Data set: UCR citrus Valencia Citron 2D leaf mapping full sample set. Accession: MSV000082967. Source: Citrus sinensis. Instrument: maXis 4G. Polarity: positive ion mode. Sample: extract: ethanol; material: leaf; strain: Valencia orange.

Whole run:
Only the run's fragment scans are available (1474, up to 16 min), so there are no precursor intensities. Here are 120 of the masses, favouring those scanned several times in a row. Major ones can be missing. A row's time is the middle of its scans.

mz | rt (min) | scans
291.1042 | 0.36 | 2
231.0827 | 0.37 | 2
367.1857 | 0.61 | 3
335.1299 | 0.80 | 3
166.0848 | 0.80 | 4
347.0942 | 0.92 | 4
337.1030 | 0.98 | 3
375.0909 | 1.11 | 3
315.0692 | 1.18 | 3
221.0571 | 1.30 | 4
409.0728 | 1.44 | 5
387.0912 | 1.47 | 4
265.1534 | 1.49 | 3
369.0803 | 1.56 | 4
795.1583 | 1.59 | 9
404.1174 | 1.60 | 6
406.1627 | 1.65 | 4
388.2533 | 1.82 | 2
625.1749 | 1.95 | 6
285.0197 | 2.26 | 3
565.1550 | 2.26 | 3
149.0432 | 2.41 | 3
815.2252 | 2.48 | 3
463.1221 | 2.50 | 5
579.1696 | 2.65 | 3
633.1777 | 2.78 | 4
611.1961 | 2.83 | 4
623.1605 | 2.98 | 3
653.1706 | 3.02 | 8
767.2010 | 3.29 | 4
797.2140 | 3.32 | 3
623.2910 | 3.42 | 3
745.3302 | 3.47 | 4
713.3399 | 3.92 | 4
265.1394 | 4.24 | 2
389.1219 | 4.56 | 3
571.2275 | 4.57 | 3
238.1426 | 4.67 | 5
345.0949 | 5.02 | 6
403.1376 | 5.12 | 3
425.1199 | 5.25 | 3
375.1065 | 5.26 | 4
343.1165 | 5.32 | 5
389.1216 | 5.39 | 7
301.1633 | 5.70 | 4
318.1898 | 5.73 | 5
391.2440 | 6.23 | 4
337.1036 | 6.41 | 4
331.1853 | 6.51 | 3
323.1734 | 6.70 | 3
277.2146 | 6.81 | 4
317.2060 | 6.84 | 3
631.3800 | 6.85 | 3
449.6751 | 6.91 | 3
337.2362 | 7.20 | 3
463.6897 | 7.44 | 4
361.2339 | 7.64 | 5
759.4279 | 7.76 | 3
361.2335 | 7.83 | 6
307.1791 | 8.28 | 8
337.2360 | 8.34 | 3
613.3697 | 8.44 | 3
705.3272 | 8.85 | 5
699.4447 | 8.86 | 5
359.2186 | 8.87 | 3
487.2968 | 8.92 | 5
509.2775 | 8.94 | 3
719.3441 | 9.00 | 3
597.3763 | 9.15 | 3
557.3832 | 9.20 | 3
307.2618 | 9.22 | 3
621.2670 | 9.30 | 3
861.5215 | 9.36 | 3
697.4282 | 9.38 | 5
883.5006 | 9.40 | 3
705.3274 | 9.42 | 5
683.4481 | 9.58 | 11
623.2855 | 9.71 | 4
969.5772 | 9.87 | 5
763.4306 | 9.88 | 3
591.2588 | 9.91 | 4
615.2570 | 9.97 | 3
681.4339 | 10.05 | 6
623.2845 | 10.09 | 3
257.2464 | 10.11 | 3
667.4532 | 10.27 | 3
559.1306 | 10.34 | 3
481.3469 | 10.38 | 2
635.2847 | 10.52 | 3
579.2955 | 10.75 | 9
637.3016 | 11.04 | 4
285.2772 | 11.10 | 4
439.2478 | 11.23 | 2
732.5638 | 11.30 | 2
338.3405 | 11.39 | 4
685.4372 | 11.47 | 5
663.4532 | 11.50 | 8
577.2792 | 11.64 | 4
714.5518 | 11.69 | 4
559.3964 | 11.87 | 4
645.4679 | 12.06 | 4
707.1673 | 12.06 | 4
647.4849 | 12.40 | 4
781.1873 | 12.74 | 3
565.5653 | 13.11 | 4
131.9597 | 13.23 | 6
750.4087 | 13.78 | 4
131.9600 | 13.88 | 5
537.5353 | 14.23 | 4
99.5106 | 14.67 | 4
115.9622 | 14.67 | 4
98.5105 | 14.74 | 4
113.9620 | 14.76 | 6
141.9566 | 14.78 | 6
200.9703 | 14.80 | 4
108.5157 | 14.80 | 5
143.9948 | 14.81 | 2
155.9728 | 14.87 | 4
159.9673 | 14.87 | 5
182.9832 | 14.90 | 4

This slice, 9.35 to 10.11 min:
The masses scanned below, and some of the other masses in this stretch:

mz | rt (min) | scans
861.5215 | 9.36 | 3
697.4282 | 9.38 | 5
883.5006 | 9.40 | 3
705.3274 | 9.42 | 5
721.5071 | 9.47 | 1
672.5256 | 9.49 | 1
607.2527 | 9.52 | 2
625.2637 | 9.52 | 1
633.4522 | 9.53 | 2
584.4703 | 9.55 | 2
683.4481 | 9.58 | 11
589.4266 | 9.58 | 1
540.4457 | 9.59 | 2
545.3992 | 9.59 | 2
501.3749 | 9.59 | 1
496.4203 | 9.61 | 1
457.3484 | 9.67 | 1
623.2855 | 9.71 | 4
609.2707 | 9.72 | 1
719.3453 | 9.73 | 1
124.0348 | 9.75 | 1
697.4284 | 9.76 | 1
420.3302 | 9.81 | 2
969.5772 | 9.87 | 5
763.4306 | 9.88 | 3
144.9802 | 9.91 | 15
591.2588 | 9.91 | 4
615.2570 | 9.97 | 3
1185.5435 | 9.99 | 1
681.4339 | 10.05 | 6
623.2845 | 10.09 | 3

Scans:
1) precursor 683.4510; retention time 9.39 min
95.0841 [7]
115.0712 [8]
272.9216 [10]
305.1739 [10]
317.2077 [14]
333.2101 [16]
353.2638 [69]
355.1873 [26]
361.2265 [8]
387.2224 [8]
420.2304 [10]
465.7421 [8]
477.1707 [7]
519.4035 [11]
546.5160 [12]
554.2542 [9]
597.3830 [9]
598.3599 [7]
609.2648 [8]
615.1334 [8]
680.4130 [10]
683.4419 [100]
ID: Best ion formula, uncertain: C39H64NaO8+. This scan alone may not settle the call.

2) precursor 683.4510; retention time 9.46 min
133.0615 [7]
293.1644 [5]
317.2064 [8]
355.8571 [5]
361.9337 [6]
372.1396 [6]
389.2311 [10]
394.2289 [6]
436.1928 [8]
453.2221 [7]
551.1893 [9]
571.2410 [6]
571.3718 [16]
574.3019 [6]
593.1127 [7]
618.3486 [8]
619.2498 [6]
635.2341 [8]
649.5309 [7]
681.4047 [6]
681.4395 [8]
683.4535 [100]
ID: Best ion formula, uncertain: C39H64NaO8+. This scan alone may not settle the call.

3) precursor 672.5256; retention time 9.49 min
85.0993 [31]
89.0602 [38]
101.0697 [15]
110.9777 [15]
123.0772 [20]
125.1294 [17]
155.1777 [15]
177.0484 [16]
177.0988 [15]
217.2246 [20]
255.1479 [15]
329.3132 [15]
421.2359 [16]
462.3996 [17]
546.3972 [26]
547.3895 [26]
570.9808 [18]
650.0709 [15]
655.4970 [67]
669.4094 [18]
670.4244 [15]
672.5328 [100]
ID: Neutral losses: NH3 to 655.4970.

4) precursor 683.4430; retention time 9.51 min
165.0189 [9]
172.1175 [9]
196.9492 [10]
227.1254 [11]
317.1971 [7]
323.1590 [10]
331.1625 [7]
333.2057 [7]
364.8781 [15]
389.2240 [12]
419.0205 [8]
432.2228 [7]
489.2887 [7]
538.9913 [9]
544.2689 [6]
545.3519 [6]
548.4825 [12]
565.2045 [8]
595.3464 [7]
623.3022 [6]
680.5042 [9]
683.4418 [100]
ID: Best ion formula, uncertain: C39H64NaO8+. This scan alone may not settle the call.

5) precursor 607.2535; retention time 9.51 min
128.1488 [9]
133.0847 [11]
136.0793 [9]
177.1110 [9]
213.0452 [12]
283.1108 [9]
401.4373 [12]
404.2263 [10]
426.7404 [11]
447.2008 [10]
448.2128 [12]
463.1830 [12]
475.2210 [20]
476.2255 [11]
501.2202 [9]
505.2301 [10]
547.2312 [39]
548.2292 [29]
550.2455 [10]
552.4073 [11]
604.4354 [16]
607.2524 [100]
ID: Best ion formula, uncertain: C32H40NaO10+. This scan alone may not settle the call.

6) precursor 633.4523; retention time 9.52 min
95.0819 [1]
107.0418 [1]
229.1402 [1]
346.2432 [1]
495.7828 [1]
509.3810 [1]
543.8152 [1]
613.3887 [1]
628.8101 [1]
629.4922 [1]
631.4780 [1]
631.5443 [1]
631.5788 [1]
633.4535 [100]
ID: Best ion formula, uncertain: C32H66NaO10+. Another ion of the same compound would help confirm this.

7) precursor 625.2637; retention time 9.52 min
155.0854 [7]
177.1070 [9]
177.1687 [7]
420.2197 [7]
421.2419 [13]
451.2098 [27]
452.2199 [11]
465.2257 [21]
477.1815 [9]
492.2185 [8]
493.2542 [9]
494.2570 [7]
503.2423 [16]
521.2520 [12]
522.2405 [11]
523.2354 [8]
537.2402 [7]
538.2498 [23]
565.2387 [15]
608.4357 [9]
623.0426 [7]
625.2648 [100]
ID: Neutral losses: C2H4O2 to 565.2387.

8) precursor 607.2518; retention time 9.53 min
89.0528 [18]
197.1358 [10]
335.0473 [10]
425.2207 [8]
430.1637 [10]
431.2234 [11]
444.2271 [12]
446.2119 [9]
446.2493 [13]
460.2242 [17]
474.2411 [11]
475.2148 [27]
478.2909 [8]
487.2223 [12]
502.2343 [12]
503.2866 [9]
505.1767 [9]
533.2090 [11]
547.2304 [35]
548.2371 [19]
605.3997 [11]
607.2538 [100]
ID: Best ion formula, uncertain: C32H40NaO10+. This scan alone may not settle the call.

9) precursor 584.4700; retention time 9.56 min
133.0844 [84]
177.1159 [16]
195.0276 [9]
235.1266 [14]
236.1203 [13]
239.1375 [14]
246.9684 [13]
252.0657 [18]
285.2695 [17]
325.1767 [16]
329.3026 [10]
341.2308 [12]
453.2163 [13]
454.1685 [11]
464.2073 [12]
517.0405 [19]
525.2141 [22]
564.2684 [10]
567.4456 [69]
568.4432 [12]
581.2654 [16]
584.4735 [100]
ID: Best ion formula, uncertain: C30H66NO9+. This scan alone may not settle the call.

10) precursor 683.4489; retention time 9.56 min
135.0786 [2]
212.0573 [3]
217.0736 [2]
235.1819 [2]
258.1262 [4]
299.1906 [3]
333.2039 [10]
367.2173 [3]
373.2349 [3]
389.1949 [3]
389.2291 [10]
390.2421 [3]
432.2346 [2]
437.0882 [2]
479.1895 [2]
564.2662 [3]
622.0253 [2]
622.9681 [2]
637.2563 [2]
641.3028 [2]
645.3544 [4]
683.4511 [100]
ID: Best ion formula, uncertain: C39H64NaO8+.

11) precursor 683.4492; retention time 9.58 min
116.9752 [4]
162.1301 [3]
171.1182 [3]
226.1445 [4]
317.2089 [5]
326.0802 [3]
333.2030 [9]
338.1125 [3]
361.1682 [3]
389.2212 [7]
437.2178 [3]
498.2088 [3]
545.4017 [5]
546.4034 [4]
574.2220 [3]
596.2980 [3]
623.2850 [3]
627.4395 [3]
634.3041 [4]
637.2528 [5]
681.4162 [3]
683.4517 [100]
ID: Best ion formula, uncertain: C39H64NaO8+. This scan alone may not settle the call.

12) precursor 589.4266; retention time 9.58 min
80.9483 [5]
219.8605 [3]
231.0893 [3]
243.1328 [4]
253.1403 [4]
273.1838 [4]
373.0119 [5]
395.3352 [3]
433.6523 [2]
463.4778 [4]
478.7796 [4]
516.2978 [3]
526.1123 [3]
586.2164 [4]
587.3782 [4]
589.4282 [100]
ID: Best ion formula, uncertain: C30H62NaO9+. Another ion of the same compound would help confirm this.

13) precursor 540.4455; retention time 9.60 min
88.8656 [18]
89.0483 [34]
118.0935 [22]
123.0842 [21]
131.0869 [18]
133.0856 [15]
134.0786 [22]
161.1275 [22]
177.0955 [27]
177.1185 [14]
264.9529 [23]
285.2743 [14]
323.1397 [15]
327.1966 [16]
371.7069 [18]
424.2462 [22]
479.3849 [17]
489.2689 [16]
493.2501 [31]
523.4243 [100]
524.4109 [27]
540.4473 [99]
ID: Best ion formula, uncertain: C28H62NO8+. This scan alone may not settle the call.

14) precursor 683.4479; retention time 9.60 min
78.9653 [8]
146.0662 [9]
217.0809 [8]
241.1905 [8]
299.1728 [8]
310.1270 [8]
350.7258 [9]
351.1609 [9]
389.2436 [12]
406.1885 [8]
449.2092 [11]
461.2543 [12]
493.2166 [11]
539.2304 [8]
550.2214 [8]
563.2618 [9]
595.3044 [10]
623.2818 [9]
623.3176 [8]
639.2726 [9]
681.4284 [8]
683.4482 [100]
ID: Best ion formula, uncertain: C39H64NaO8+. This scan alone may not settle the call.

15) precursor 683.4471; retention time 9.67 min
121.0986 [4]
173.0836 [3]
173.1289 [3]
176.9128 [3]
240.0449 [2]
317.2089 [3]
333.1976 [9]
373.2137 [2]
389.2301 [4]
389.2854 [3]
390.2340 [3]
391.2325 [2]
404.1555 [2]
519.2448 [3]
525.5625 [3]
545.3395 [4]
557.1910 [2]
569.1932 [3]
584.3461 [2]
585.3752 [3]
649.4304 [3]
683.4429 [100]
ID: Best ion formula, uncertain: C39H64NaO8+. This scan alone may not settle the call.

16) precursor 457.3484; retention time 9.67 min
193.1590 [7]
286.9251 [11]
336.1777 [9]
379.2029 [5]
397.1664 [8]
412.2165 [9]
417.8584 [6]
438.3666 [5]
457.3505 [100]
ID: Best ion formula, uncertain: C24H50NaO6+. Another ion of the same compound would help confirm this.

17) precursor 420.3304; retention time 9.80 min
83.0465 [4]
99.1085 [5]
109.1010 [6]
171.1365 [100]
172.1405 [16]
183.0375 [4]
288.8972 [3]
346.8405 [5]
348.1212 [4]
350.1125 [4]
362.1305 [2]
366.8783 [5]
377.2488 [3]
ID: Best ion formula, uncertain: C22H46NO6+. (p = 0.54).
Fragment ions: m/z 109.1010 C8H13+ | m/z 171.1365 C10H19O2+

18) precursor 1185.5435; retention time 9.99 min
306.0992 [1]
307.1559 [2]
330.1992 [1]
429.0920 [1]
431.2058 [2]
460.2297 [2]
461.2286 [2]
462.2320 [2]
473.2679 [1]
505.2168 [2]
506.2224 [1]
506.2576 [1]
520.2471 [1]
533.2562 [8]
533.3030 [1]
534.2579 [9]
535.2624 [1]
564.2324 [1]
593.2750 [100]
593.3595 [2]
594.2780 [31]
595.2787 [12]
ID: Best ion formula, uncertain: C70H73N8O10+. Much of the strong signal is not assigned to this ion.

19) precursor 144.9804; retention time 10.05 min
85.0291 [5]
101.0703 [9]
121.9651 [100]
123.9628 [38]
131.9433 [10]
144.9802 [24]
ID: Best ion formula, uncertain: C2H7ClO3P+. This scan alone may not settle the call. Much of the strong signal is not assigned to this ion.

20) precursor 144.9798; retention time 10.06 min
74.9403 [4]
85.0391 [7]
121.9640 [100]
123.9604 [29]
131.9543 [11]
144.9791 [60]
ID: Likely inorganic or metal-containing ion. This scan alone may not settle the call. (p = 0.60)

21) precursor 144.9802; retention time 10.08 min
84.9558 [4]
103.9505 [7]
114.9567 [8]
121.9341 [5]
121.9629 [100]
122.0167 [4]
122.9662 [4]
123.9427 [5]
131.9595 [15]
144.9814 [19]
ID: Best ion formula, uncertain: C2H7ClO3P+. This scan alone may not settle the call. Much of the strong signal is not assigned to this ion.

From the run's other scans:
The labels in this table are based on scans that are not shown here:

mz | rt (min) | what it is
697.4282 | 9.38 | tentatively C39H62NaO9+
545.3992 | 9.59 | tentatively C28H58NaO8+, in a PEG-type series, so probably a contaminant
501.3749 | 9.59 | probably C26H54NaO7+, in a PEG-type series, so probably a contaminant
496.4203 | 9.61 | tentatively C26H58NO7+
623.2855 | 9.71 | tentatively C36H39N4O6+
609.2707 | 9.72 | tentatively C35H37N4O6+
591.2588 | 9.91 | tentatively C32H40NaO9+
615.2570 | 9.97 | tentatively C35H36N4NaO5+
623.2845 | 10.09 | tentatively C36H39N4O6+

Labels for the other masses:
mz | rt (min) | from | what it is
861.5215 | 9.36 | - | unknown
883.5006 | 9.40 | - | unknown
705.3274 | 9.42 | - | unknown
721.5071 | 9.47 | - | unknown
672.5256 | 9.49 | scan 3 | unknown
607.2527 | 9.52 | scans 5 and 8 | tentatively C32H40NaO10+
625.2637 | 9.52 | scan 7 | unknown
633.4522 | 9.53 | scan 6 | tentatively C32H66NaO10+, in a PEG-type series, so probably a contaminant
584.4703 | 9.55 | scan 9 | tentatively C30H66NO9+
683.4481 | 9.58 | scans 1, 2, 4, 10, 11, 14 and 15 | tentatively C39H64NaO8+
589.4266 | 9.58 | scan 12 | tentatively C30H62NaO9+, in a PEG-type series, so probably a contaminant
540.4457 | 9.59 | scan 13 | tentatively C28H62NO8+
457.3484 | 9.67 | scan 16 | tentatively C24H50NaO6+, in a PEG-type series, so probably a contaminant
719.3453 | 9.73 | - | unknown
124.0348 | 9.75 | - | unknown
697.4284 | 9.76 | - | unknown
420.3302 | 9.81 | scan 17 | tentatively C22H46NO6+
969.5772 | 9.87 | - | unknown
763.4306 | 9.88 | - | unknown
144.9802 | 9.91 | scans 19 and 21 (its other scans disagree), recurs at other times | tentatively C2H7ClO3P+ (the spectrum may be mixed) (perhaps background, or a peak's tail)
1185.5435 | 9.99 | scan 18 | tentatively C70H73N8O10+ (the spectrum may be mixed)
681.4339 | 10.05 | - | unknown